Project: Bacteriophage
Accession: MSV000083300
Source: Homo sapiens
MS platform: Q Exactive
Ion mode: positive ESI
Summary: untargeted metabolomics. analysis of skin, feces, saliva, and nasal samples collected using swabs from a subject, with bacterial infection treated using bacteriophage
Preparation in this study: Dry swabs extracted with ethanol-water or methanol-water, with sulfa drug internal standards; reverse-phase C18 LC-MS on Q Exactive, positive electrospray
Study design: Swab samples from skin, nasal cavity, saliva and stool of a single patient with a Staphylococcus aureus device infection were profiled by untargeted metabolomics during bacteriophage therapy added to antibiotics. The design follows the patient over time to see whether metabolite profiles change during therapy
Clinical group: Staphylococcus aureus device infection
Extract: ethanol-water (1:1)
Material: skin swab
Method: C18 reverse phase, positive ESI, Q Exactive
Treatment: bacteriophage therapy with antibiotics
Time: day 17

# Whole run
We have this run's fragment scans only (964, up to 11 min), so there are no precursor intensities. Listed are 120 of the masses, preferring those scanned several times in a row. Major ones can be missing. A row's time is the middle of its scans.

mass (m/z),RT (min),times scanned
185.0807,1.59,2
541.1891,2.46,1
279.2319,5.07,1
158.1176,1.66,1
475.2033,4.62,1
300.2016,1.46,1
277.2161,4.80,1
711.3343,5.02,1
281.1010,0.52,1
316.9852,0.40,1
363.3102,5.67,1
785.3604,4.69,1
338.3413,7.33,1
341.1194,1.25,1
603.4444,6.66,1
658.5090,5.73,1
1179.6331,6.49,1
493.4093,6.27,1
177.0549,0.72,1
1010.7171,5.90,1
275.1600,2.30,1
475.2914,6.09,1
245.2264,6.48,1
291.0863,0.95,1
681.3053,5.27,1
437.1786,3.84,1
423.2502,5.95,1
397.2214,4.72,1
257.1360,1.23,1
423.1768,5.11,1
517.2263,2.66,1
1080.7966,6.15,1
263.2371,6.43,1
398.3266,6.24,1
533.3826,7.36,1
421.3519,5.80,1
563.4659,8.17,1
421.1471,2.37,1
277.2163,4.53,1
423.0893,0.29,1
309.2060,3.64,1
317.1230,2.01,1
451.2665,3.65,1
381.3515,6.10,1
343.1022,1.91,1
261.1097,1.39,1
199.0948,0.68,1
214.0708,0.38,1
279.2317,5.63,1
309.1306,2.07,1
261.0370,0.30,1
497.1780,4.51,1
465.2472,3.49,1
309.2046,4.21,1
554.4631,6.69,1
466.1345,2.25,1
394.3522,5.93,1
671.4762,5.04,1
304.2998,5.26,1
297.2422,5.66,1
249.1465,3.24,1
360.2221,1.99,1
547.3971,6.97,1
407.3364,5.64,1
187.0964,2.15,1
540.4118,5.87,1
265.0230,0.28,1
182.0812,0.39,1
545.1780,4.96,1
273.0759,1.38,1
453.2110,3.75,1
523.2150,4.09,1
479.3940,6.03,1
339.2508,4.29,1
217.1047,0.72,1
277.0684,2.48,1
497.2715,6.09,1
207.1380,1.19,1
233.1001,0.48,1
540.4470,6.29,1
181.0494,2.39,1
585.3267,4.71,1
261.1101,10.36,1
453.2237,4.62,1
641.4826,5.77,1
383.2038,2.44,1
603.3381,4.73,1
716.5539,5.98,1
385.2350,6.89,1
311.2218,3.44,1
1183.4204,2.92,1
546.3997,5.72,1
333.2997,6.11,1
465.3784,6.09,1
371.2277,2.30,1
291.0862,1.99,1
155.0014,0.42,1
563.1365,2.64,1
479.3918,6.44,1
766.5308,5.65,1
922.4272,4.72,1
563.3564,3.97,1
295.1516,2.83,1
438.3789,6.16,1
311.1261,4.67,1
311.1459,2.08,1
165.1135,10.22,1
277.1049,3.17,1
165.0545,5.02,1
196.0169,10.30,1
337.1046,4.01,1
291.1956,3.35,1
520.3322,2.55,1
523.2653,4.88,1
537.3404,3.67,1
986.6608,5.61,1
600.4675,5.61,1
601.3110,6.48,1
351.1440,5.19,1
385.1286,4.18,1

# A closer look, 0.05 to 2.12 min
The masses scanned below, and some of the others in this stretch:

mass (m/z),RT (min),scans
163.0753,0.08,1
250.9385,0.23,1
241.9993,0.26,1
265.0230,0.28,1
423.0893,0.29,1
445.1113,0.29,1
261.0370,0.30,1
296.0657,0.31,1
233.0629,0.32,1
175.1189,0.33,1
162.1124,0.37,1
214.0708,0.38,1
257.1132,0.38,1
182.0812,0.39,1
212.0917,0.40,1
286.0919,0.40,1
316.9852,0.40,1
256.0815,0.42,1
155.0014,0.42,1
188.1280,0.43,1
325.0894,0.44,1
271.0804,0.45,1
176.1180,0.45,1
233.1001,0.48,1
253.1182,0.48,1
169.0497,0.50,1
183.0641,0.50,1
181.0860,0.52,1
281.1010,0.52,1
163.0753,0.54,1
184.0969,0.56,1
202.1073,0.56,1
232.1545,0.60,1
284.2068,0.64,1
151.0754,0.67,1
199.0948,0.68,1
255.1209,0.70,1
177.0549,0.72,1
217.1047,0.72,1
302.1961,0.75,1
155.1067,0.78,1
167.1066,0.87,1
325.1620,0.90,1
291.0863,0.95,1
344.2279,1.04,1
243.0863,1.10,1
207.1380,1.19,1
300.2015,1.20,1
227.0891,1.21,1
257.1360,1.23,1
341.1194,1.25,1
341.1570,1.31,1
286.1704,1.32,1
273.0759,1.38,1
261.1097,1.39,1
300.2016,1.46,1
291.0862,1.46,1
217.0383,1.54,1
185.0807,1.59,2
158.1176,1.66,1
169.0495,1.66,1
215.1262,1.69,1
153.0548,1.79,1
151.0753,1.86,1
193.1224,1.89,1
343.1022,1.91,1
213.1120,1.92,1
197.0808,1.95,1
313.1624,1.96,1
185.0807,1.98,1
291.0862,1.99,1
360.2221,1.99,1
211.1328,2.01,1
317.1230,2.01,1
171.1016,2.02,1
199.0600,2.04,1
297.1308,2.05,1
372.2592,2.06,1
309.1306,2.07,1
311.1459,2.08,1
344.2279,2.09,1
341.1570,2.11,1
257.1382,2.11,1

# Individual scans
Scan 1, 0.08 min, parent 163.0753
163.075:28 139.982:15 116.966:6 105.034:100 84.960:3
Ion formula C10H11O2+; adduct and structure open.
Fragment ions:
105.034 = C7H5O+ loss of C3H6O
163.075 = C10H11O2+ (precursor)
Structure candidates for C10H10O2 [M+H]+, most likely first:
Allyl benzoate, C=CCOC(=O)c1ccccc1, p=40%
Benzoylacetone, CC(=O)CC(=O)c1ccccc1, p=17%
none of these, p=43%

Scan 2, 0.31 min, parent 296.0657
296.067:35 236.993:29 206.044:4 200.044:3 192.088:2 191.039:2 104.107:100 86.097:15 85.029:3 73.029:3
C8H20NO6P, seen as [M+K]+; assigned to Glycero-3-phosphocholine, C[N+](C)(C)CCOP(=O)([O-])OCC(O)CO. Class: Glycerophospholipids.
Fragment ions:
86.097 = C5H12N+
104.107 = C5H14NO+ choline
236.993 = C5H11KO6P+ loss of C3H9N
296.067 = C8H20KNO6P+ (precursor)
Structure candidates for C8H20NO6P [M+K]+, most likely first:
Glycero-3-phosphocholine, C[N+](C)(C)CCOP(=O)([O-])OCC(O)CO, p=94%
none of these, p=6%

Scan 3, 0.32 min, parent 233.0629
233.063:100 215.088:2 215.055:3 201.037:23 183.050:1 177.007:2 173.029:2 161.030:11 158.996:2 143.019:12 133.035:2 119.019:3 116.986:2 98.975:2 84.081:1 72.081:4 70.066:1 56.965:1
C7H14NaO7+; most likely C7H14O7 as [M+Na]+. No structure assigned. Class: Organooxygen compounds.
Fragment ions:
183.050 = C5H11O7+ loss of C2H3Na
201.037 = C6H10NaO6+ loss of CH4O
233.063 = C7H14NaO7+ (precursor)
Structure candidates for C7H14O7 [M+Na]+, most likely first:
1-methoxycyclohexane-1,2,3,4,5,6-hexol, COC1(O)C(O)C(O)C(O)C(O)C1O, p=19%
6-(hydroxymethyl)-2-methoxyoxane-2,3,4,5-tetrol, COC1(O)OC(CO)C(O)C(O)C1O, p=9%
6-(hydroxymethyl)-6-methoxyoxane-2,3,4,5-tetrol, COC1(CO)OC(O)C(O)C(O)C1O, p=4%
2-(hydroxymethyl)-6-methoxyoxane-2,3,4,5-tetrol, COC1OC(O)(CO)C(O)C(O)C1O, p=4%
none of these, p=64%

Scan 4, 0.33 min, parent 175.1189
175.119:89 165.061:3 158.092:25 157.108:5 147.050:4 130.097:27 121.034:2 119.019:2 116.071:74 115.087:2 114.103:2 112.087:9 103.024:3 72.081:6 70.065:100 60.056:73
Arginine, C6H14N4O2, [M+H]+, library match (level 2). SMILES N=C(N)NCCCC(N)C(=O)O Isomers are not excluded. Compound class: Organic acids and derivatives / Carboxylic acids and derivatives.
Fragment ions:
70.065 = C4H8N+
72.081 = C4H10N+
112.087 = C5H10N3+ loss of CH5NO2
114.103 = C5H12N3+ loss of CH3NO2
115.087 = C5H11N2O+ loss of CH4N2O
116.071 = C5H10NO2+ loss of CH5N3
130.097 = C5H12N3O+ loss of CH3NO
157.108 = C6H13N4O+ loss of H2O
158.092 = C6H12N3O2+ loss of NH3
175.119 = C6H15N4O2+ (precursor)

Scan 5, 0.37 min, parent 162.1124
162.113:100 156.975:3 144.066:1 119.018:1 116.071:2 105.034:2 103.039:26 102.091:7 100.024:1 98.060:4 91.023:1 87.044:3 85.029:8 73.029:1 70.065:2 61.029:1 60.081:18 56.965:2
Ion formula C7H16NO3+; adduct and structure open.
Fragment ions:
60.081 = C3H10N+
70.065 = C4H8N+ loss of C3H8O3
73.029 = C3H5O2+ loss of C4H11NO
85.029 = C4H5O2+
87.044 = C4H7O2+ loss of C3H9NO
98.060 = C5H8NO+
102.091 = C5H12NO+ loss of C2H4O2
103.039 = C4H7O3+ loss of C3H9N
116.071 = C5H10NO2+ loss of C2H6O
162.113 = C7H16NO3+ (precursor)

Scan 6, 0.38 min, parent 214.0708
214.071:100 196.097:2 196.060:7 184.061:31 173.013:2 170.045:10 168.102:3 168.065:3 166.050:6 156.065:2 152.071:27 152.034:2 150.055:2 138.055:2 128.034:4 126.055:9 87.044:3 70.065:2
Ion formula C9H12NO5+; adduct and structure open.
Fragment ions:
70.065 = C4H8N+
87.044 = C4H7O2+
126.055 = C6H8NO2+ loss of C3H4O3
128.034 = C5H6NO3+ loss of C4H6O2
138.055 = C7H8NO2+ loss of C2H4O3
150.055 = C8H8NO2+ loss of CH2O2 + H2O
152.034 = C7H6NO3+ loss of C2H6O2
152.071 = C8H10NO2+ loss of CH2O3
156.065 = C7H10NO3+ loss of C2H2O2
166.050 = C8H8NO3+ loss of CH4O2
168.065 = C8H10NO3+ loss of CH2O2
170.045 = C7H8NO4+ loss of C2H4O
184.061 = C8H10NO4+ loss of CH2O
196.060 = C9H10NO4+ loss of H2O
214.071 = C9H12NO5+ (precursor)

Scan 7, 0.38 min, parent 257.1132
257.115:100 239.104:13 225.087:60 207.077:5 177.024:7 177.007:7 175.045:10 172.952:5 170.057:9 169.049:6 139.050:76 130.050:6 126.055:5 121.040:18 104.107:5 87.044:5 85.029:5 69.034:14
C11H17N2O5+; most likely C11H16N2O5 as [M+H]+. No structure assigned.
Fragment ions:
69.034 = C4H5O+
85.029 = C4H5O2+
87.044 = C4H7O2+
104.107 = C5H14NO+
121.040 = C6H5N2O+
126.055 = C6H8NO2+
130.050 = C5H8NO3+
139.050 = C6H7N2O2+
169.049 = C8H9O4+ loss of C3H8N2O
170.057 = C8H10O4+•
207.077 = C10H11N2O3+
225.087 = C10H13N2O4+ loss of CH4O
239.104 = C11H15N2O4+ loss of H2O
257.115 = C11H17N2O5+ (precursor)

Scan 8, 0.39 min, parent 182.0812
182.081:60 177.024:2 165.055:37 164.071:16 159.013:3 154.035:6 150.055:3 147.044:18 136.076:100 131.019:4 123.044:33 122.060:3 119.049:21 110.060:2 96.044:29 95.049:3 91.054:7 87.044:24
Formula C9H11NO3, ion [M+H]+. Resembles Tyrosine (NC(Cc1ccc(O)cc1)C(=O)O) but not peak for peak; possibly an isomer. Class: Organic acids and derivatives / Carboxylic acids and derivatives.
Fragment ions:
91.054 = C7H7+ loss of C2H5NO3
95.049 = C6H7O+ loss of C3H5NO2
119.049 = C8H7O+ loss of CH5NO2
123.044 = C7H7O2+ loss of C2H5NO
136.076 = C8H10NO+ loss of CH2O2
147.044 = C9H7O2+ loss of H2O + NH3
165.055 = C9H9O3+ loss of NH3
182.081 = C9H12NO3+ (precursor)

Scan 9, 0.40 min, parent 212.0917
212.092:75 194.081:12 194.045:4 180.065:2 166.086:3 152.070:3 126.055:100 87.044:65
C10H14NO4+; most likely C10H13NO4 as [M+H]+. No structure assigned.
Fragment ions:
87.044 = C4H7O2+
126.055 = C6H8NO2+ loss of C4H6O2
194.081 = C10H12NO3+ loss of H2O
212.092 = C10H14NO4+ (precursor)
Structure candidates for C10H13NO4 [M+H]+, most likely first:
4-(3-hydroxy-2-methyl-4-oxo-1-pyridinyl)butanoic acid, Cc1c(O)c(=O)ccn1CCCC(=O)O, p=12%
4-[5-hydroxy-2-(hydroxymethyl)pyridin-1-ium-1-yl]butanoate, O=C([O-])CCC[n+]1cc(O)ccc1CO, p=4%
none of these, p=84%

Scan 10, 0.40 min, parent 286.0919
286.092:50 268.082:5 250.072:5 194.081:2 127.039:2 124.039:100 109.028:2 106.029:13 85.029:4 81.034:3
Ion formula C12H16NO7+; adduct and structure open. Class: Pyridines and derivatives.
Fragment ions:
106.029 = C6H4NO+
124.039 = C6H6NO2+
250.072 = C12H12NO5+ loss of 2 H2O
268.082 = C12H14NO6+ loss of H2O
286.092 = C12H16NO7+ (precursor)
Structure candidates, most likely first:
Buchananine, O=C(OCC1OC(O)C(O)C(O)C1O)c1cccnc1 as [M+H]+, p=25%
O=CC(O)C(O)C(O)C(O)COC(=O)c1ccncc1 as [M+H]+, p=6%
O=CC(O)C(O)C(O)C(O)COC(=O)c1cccnc1 as [M+H]+, p=5%
N-Glucosylnicotinate, O=C(O)c1ccc[n+](C2OC(CO)C(O)C(O)C2O)c1 as [M]+, p=3%
none of these, p=61%

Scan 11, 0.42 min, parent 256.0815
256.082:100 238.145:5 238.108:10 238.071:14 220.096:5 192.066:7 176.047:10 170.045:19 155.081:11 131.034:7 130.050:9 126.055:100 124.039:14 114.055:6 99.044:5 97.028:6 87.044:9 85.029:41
Ion formula C11H14NO6+; adduct and structure open.
Fragment ions:
85.029 = C4H5O2+
87.044 = C4H7O2+
97.028 = C5H5O2+
99.044 = C5H7O2+
114.055 = C5H8NO2+
124.039 = C6H6NO2+
126.055 = C6H8NO2+
130.050 = C5H8NO3+
131.034 = C5H7O4+
170.045 = C7H8NO4+ loss of C4H6O2
192.066 = C10H10NO3+ loss of CH2O2 + H2O
238.071 = C11H12NO5+ loss of H2O
256.082 = C11H14NO6+ (precursor)
Structure candidates for C11H13NO6 [M+H]+, most likely first:
2-(3-hydroxy-2-methyl-4-oxo-1-pyridinyl)pentanedioic acid, Cc1c(O)c(=O)ccn1C(CCC(=O)O)C(=O)O, p=13%
none of these, p=87%

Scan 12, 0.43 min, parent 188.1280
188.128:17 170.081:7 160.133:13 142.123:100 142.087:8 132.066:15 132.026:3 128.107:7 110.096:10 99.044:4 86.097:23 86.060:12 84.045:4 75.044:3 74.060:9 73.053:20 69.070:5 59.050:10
Ion formula C9H18NO3+; adduct and structure open. Class: Carboxylic acids and derivatives.
Fragment ions:
59.050 = C3H7O+
69.070 = C5H9+
74.060 = C3H8NO+
84.045 = C4H6NO+
86.060 = C4H8NO+
86.097 = C5H12N+
110.096 = C7H12N+ loss of C2H6O3
128.107 = C7H14NO+ loss of C2H4O2
132.066 = C5H10NO3+ loss of C4H8
142.087 = C7H12NO2+ loss of C2H6O
142.123 = C8H16NO+ loss of CH2O2
160.133 = C8H18NO2+ loss of CO
188.128 = C9H18NO3+ (precursor)
Structure candidates for C9H19NO4 [M+H-H2O]+, most likely first:
CC(C)CC(NC(C)C(O)O)C(=O)O, p=15%
CCC(C)C(NC(C)C(O)O)C(=O)O, p=3%
none of these, p=82%

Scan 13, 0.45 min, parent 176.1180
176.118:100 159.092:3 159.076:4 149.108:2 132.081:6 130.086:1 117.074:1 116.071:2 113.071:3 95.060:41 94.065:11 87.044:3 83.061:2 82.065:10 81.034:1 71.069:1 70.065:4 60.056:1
Ion formula C10H14N3+; adduct and structure open.
Fragment ions:
70.065 = C4H8N+
82.065 = C5H8N+ loss of C5H6N2
83.061 = C4H7N2+ loss of C6H7N
94.065 = C6H8N+ loss of C4H6N2
95.060 = C5H7N2+ loss of C5H7N
132.081 = C9H10N+ loss of CH4N2
159.092 = C10H11N2+ loss of NH3
176.118 = C10H14N3+ (precursor)

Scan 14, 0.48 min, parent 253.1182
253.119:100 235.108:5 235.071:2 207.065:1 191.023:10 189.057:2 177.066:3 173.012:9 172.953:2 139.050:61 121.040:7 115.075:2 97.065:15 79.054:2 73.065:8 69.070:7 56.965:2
C12H17N2O4+; most likely C12H16N2O4 as [M+H]+. No structure assigned.
Fragment ions:
69.070 = C5H9+
73.065 = C4H9O+
97.065 = C6H9O+
121.040 = C6H5N2O+
139.050 = C6H7N2O2+
177.066 = C9H9N2O2+ loss of C3H8O2
235.108 = C12H15N2O3+ loss of H2O
253.119 = C12H17N2O4+ (precursor)

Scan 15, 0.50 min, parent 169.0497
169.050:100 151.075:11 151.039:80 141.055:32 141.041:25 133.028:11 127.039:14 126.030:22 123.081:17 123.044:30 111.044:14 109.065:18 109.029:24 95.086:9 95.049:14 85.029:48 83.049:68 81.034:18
Ion formula C8H9O4+; adduct and structure open.
Fragment ions:
81.034 = C5H5O+ loss of C3H4O3
83.049 = C5H7O+ loss of C3H2O3
85.029 = C4H5O2+ loss of C4H4O2
95.049 = C6H7O+ loss of C2H2O3
109.029 = C6H5O2+ loss of C2H4O2
111.044 = C6H7O2+ loss of C2H2O2
123.044 = C7H7O2+ loss of CH2O2
126.030 = C6H6O3+•
127.039 = C6H7O3+ loss of C2H2O
133.028 = C8H5O2+ loss of 2 H2O
141.055 = C7H9O3+ loss of CO
151.039 = C8H7O3+ loss of H2O
169.050 = C8H9O4+ (precursor)

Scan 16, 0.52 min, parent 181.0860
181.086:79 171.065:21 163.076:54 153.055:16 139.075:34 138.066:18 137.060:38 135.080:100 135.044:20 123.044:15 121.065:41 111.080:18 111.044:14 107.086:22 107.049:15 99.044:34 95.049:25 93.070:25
C10H13O3+; most likely C10H12O3 as [M+H]+. No structure assigned.
Fragment ions:
93.070 = C7H9+ loss of C3H4O3
95.049 = C6H7O+ loss of C4H6O2
99.044 = C5H7O2+ loss of C5H6O
107.049 = C7H7O+ loss of C3H6O2
107.086 = C8H11+ loss of C2H2O3
111.044 = C6H7O2+ loss of C4H6O
111.080 = C7H11O+ loss of C3H2O2
121.065 = C8H9O+ loss of C2H4O2
123.044 = C7H7O2+ loss of C3H6O
135.044 = C8H7O2+ loss of C2H6O
135.080 = C9H11O+ loss of CH2O2
137.060 = C8H9O2+ loss of C2H4O
139.075 = C8H11O2+ loss of C2H2O
153.055 = C8H9O3+ loss of C2H4
163.076 = C10H11O2+ loss of H2O
181.086 = C10H13O3+ (precursor)
Structure candidates for C10H12O3 [M+H]+, most likely first:
Coniferyl alcohol, COc1cc(C=CCO)ccc1O, p=6%
none of these, p=94%

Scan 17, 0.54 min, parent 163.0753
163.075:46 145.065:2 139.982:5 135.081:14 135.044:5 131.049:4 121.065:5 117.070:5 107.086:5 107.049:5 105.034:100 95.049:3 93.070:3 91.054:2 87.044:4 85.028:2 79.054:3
Ion formula C10H11O2+; adduct and structure open.
Fragment ions:
87.044 = C4H7O2+ loss of C6H4
105.034 = C7H5O+ loss of C3H6O
107.049 = C7H7O+ loss of C3H4O
107.086 = C8H11+ loss of C2O2
117.070 = C9H9+ loss of CH2O2
121.065 = C8H9O+ loss of C2H2O
131.049 = C9H7O+ loss of CH4O
135.044 = C8H7O2+ loss of C2H4
135.081 = C9H11O+ loss of CO
163.075 = C10H11O2+ (precursor)

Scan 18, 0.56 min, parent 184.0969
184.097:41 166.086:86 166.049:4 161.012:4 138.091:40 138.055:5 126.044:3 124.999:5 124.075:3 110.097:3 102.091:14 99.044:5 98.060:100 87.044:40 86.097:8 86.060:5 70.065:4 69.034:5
Ion formula C9H14NO3+; adduct and structure open.
Fragment ions:
69.034 = C4H5O+
70.065 = C4H8N+
86.060 = C4H8NO+ loss of C5H6O2
86.097 = C5H12N+ loss of C4H2O3
87.044 = C4H7O2+ loss of C5H7NO
98.060 = C5H8NO+ loss of C4H6O2
99.044 = C5H7O2+ loss of C4H7NO
102.091 = C5H12NO+ loss of C4H2O2
138.055 = C7H8NO2+ loss of C2H6O
138.091 = C8H12NO+ loss of CH2O2
166.086 = C9H12NO2+ loss of H2O
184.097 = C9H14NO3+ (precursor)

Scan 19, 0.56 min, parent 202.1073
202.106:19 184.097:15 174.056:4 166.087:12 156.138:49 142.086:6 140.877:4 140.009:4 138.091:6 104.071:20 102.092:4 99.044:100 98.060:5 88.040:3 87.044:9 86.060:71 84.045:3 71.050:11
[M+H]+ of C9H15NO4, probably 4-(4-oxopentanoylamino)butanoic acid, CC(=O)CCC(=O)NCCCC(=O)O.
Fragment ions:
71.050 = C4H7O+
86.060 = C4H8NO+
87.044 = C4H7O2+
98.060 = C5H8NO+
99.044 = C5H7O2+
102.092 = C5H12NO+
104.071 = C4H10NO2+ loss of C5H6O2
138.091 = C8H12NO+ loss of CH2O2 + H2O
142.086 = C7H12NO2+ loss of C2H4O2
166.087 = C9H12NO2+ loss of 2 H2O
184.097 = C9H14NO3+ loss of H2O
202.106 = C9H16NO4+ (precursor)
Structure candidates for C9H15NO4 [M+H]+, most likely first:
4-(4-oxopentanoylamino)butanoic acid, CC(=O)CCC(=O)NCCCC(=O)O, p=77%
none of these, p=23%

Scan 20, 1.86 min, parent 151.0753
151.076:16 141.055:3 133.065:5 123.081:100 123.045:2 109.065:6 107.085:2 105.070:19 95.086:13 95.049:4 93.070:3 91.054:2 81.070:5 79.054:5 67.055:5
Ion formula C9H11O2+; adduct and structure open.
Fragment ions:
67.055 = C5H7+ loss of C4H4O2
79.054 = C6H7+ loss of C3H4O2
81.070 = C6H9+ loss of C3H2O2
95.086 = C7H11+ loss of C2O2
105.070 = C8H9+ loss of CH2O2
109.065 = C7H9O+ loss of C2H2O
123.081 = C8H11O+ loss of CO
133.065 = C9H9O+ loss of H2O
151.076 = C9H11O2+ (precursor)

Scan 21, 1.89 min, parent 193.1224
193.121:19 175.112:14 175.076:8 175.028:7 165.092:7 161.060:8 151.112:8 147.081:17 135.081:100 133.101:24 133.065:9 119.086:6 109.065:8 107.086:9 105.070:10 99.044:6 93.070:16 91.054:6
Ion formula C12H17O2+; adduct and structure open.
Fragment ions:
91.054 = C7H7+
93.070 = C7H9+
99.044 = C5H7O2+ loss of C7H10
105.070 = C8H9+ loss of C4H8O2
107.086 = C8H11+ loss of C4H6O2
109.065 = C7H9O+ loss of C5H8O
119.086 = C9H11+ loss of C3H6O2
133.065 = C9H9O+ loss of C3H8O
133.101 = C10H13+ loss of C2H4O2
135.081 = C9H11O+ loss of C3H6O
147.081 = C10H11O+ loss of C2H6O
151.112 = C10H15O+ loss of C2H2O
165.092 = C10H13O2+ loss of C2H4
175.112 = C12H15O+ loss of H2O
193.121 = C12H17O2+ (precursor)

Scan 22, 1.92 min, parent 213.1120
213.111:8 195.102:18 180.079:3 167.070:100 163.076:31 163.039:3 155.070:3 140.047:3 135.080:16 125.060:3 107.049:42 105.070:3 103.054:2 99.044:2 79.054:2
Ion formula C11H17O4+; adduct and structure open. Class: Phenols.
Fragment ions:
107.049 = C7H7O+
135.080 = C9H11O+ loss of C2H6O3
163.076 = C10H11O2+
167.070 = C9H11O3+ loss of C2H6O
195.102 = C11H15O3+ loss of H2O
213.111 = C11H17O4+ (precursor)

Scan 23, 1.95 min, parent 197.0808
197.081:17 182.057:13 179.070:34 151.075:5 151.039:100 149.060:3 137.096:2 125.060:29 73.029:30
Ion formula C10H13O4+; adduct and structure open. Class: Organooxygen compounds.
Fragment ions:
73.029 = C3H5O2+
125.060 = C7H9O2+ loss of C3H4O2
151.039 = C8H7O3+ loss of C2H6O
151.075 = C9H11O2+ loss of CH2O2
179.070 = C10H11O3+ loss of H2O
182.057 = C9H10O4+•
197.081 = C10H13O4+ (precursor)

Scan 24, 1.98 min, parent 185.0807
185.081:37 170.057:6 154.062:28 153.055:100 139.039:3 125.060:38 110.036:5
3,4,5-Trimethoxyphenol, C9H12O4, [M+H]+, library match (level 2). SMILES c1c(O)cc(OC)c(OC)c1OC. Class: Benzenoids / Phenols.
Fragment ions:
125.060 = C7H9O2+ loss of C2H4O2
139.039 = C7H7O3+ loss of C2H6O
153.055 = C8H9O3+ loss of CH4O
154.062 = C8H10O3+•
185.081 = C9H13O4+ (precursor)

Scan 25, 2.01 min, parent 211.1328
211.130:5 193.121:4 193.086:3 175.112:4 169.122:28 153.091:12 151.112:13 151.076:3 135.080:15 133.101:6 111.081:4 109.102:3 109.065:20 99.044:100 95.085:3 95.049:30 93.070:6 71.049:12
Ion formula C12H19O3+; adduct and structure open.
Fragment ions:
71.049 = C4H7O+
93.070 = C7H9+
95.049 = C6H7O+
99.044 = C5H7O2+
109.065 = C7H9O+
133.101 = C10H13+ loss of C2H6O3
135.080 = C9H11O+ loss of C3H8O2
151.112 = C10H15O+ loss of C2H4O2
153.091 = C9H13O2+ loss of C3H6O
169.122 = C10H17O2+ loss of C2H2O

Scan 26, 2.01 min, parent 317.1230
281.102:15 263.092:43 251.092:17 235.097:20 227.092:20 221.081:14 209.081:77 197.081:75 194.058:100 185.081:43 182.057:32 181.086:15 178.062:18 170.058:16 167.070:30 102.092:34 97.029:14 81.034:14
C14H21O8+; most likely C14H20O8 as [M+H]+. No structure assigned.
Fragment ions:
81.034 = C5H5O+
97.029 = C5H5O2+
167.070 = C9H11O3+
170.058 = C8H10O4+•
178.062 = C10H10O3+•
181.086 = C10H13O3+
182.057 = C9H10O4+•
185.081 = C9H13O4+
194.058 = C10H10O4+•
197.081 = C10H13O4+
209.081 = C11H13O4+
221.081 = C12H13O4+
227.092 = C11H15O5+ loss of C3H6O3
235.097 = C13H15O4+
251.092 = C13H15O5+
263.092 = C14H15O5+ loss of 3 H2O
281.102 = C14H17O6+ loss of 2 H2O

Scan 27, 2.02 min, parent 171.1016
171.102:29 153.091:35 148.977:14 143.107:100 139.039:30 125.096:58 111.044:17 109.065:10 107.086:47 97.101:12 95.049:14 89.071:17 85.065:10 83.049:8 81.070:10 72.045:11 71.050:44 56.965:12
Ion formula C9H15O3+; adduct and structure open.
Fragment ions:
71.050 = C4H7O+
81.070 = C6H9+ loss of C3H6O3
83.049 = C5H7O+ loss of C4H8O2
85.065 = C5H9O+ loss of C4H6O2
95.049 = C6H7O+ loss of C3H8O2
97.101 = C7H13+ loss of C2H2O3
107.086 = C8H11+ loss of CH2O2 + H2O
109.065 = C7H9O+ loss of C2H6O2
111.044 = C6H7O2+ loss of C3H8O
125.096 = C8H13O+ loss of CH2O2
143.107 = C8H15O2+ loss of CO
153.091 = C9H13O2+ loss of H2O
171.102 = C9H15O3+ (precursor)

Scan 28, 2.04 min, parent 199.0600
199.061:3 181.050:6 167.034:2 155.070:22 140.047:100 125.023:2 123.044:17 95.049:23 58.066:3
[M+H]+ of Syringic acid (C9H10O5); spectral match. COc1cc(C(=O)O)cc(OC)c1O A positional isomer or stereoisomer could give the same spectrum. (Benzene and substituted derivatives).
Fragment ions:
95.049 = C6H7O+
123.044 = C7H7O2+ loss of C2H4O3
125.023 = C6H5O3+ loss of C3H6O2
140.047 = C7H8O3+•
155.070 = C8H11O3+ loss of CO2
167.034 = C8H7O4+ loss of CH4O
181.050 = C9H9O4+ loss of H2O
199.061 = C9H11O5+ (precursor)

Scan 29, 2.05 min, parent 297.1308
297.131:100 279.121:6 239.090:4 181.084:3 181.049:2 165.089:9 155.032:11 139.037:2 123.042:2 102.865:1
C13H22NaO6+; most likely C13H22O6 as [M+Na]+. No structure assigned.
Fragment ions:
123.042 = C5H8NaO2+
139.037 = C5H8NaO3+
155.032 = C5H8NaO4+
165.089 = C8H14NaO2+
181.084 = C8H14NaO3+
279.121 = C13H20NaO5+ loss of H2O
297.131 = C13H22NaO6+ (precursor)

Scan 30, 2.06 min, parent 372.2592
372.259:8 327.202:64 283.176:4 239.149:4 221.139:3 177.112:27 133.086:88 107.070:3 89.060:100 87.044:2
C16H38NO8+; most likely C16H34O8 as [M+NH4]+. No structure assigned. Class: Organooxygen compounds.
Fragment ions:
89.060 = C4H9O2+
133.086 = C6H13O3+
177.112 = C8H17O4+
239.149 = C10H23O6+
283.176 = C12H27O7+ loss of C4H11NO
327.202 = C14H31O8+ loss of C2H7N
372.259 = C16H38NO8+ (precursor)
Structure candidates for C16H34O8 [M+NH4]+, most likely first:
CCOCCOCCOCCOCCOCCOCCOCCO, p=20%
none of these, p=80%

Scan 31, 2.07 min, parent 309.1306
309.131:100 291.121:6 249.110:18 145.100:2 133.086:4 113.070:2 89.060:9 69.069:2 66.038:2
C14H22NaO6+; most likely C14H22O6 as [M+Na]+. No structure assigned.
Fragment ions:
69.069 = C5H9+
89.060 = C4H9O2+
133.086 = C6H13O3+
249.110 = C12H18NaO4+ loss of C2H4O2
291.121 = C14H20NaO5+ loss of H2O
309.131 = C14H22NaO6+ (precursor)
Structure candidates for C14H22O6 [M+Na]+, most likely first:
CCCCC(OC(C)=O)C(O)C(O)C1CC=CC(=O)O1, p=16%
none of these, p=84%

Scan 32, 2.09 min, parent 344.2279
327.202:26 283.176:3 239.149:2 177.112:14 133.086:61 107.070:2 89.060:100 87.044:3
C14H30O8, seen as [M+NH4]+; assigned to heptaethylene glycol, OCCOCCOCCOCCOCCOCCOCCO. Class: Organooxygen compounds.
Fragment ions:
89.060 = C4H9O2+
133.086 = C6H13O3+
177.112 = C8H17O4+
327.202 = C14H31O8+ loss of NH3
Structure candidates for C14H30O8 [M+NH4]+, most likely first:
heptaethylene glycol, OCCOCCOCCOCCOCCOCCOCCO, p=96%
none of these, p=4%

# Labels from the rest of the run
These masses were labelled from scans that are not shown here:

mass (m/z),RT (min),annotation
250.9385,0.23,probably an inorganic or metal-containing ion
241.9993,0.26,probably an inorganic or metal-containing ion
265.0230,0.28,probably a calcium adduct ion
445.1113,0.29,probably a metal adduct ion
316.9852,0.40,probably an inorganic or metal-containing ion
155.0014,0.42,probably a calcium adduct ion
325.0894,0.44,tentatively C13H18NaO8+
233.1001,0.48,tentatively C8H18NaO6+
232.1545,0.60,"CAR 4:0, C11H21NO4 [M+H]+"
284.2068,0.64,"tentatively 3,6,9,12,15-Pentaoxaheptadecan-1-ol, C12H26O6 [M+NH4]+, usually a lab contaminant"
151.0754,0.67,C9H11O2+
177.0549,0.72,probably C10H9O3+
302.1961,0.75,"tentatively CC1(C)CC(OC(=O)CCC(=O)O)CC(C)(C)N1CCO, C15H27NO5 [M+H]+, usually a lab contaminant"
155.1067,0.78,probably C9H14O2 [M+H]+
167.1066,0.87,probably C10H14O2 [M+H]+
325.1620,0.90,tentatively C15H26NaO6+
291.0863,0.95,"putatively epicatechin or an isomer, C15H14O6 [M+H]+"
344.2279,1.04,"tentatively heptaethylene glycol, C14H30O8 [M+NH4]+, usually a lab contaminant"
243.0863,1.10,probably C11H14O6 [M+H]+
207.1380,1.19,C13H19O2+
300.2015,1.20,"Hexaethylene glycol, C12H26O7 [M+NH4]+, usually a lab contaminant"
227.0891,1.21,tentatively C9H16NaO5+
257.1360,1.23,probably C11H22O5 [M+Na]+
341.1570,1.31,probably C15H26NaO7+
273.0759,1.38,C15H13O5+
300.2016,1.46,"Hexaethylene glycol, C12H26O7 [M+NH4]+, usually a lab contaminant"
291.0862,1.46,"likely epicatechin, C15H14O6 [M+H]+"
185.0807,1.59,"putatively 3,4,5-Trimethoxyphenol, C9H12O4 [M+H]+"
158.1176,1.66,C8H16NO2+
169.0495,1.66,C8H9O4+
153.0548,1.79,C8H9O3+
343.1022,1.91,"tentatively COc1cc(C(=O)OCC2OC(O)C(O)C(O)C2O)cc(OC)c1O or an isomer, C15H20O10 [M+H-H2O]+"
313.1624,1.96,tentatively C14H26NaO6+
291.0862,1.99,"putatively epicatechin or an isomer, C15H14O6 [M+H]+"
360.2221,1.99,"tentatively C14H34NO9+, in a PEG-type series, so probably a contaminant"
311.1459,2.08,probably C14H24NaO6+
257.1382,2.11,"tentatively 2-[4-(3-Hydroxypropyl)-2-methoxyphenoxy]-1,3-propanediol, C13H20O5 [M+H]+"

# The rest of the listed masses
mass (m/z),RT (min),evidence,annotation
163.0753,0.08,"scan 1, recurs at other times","C10H11O2+ (perhaps background, or a peak's tail)"
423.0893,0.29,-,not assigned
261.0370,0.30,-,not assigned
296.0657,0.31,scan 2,"Glycero-3-phosphocholine, C8H20NO6P [M+K]+"
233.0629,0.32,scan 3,probably C7H14O7 [M+Na]+
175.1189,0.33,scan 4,"putatively Arginine, C6H14N4O2 [M+H]+"
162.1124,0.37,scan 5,C7H16NO3+
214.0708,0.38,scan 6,C9H12NO5+
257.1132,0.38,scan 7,probably C11H16N2O5 [M+H]+
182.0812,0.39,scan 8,"tentatively Tyrosine or an isomer, C9H11NO3 [M+H]+"
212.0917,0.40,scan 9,probably C10H13NO4 [M+H]+
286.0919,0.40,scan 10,C12H16NO7+
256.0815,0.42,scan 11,C11H14NO6+
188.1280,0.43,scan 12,C9H18NO3+
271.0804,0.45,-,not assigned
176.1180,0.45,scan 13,C10H14N3+
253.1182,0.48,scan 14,probably C12H16N2O4 [M+H]+
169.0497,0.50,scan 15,C8H9O4+
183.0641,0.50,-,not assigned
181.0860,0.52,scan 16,probably C10H12O3 [M+H]+
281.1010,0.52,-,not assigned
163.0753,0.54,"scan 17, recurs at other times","C10H11O2+ (perhaps background, or a peak's tail)"
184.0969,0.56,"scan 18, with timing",probably [M+H-H2O]+ of the molecule that gives 202.1073 (likely 4-(4-oxopentanoylamino)butanoic acid)
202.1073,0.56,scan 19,"likely 4-(4-oxopentanoylamino)butanoic acid, C9H15NO4 [M+H]+"
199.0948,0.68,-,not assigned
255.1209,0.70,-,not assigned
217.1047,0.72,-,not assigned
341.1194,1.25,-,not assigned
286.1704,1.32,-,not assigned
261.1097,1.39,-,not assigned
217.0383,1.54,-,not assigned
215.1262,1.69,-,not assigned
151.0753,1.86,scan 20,C9H11O2+
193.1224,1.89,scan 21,C12H17O2+
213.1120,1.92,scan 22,C11H17O4+
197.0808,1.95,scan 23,C10H13O4+
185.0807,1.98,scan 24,"putatively 3,4,5-Trimethoxyphenol, C9H12O4 [M+H]+"
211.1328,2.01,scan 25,C12H19O3+
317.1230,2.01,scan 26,probably C14H20O8 [M+H]+
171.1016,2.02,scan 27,C9H15O3+
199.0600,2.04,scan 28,"putatively Syringic acid, C9H10O5 [M+H]+"
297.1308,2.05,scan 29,probably C13H22O6 [M+Na]+
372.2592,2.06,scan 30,"probably C16H34O8 [M+NH4]+, in a PEG-type series, so probably a contaminant"
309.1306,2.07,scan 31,probably C14H22O6 [M+Na]+
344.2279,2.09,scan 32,"heptaethylene glycol, C14H30O8 [M+NH4]+, usually a lab contaminant"
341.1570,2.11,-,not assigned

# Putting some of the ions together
- At 0.56 min, 2 masses probably come from one molecule, likely 4-(4-oxopentanoylamino)butanoic acid (C9H15NO4): 202.1073 [M+H]+ and 184.0969 [M+H-H2O]+.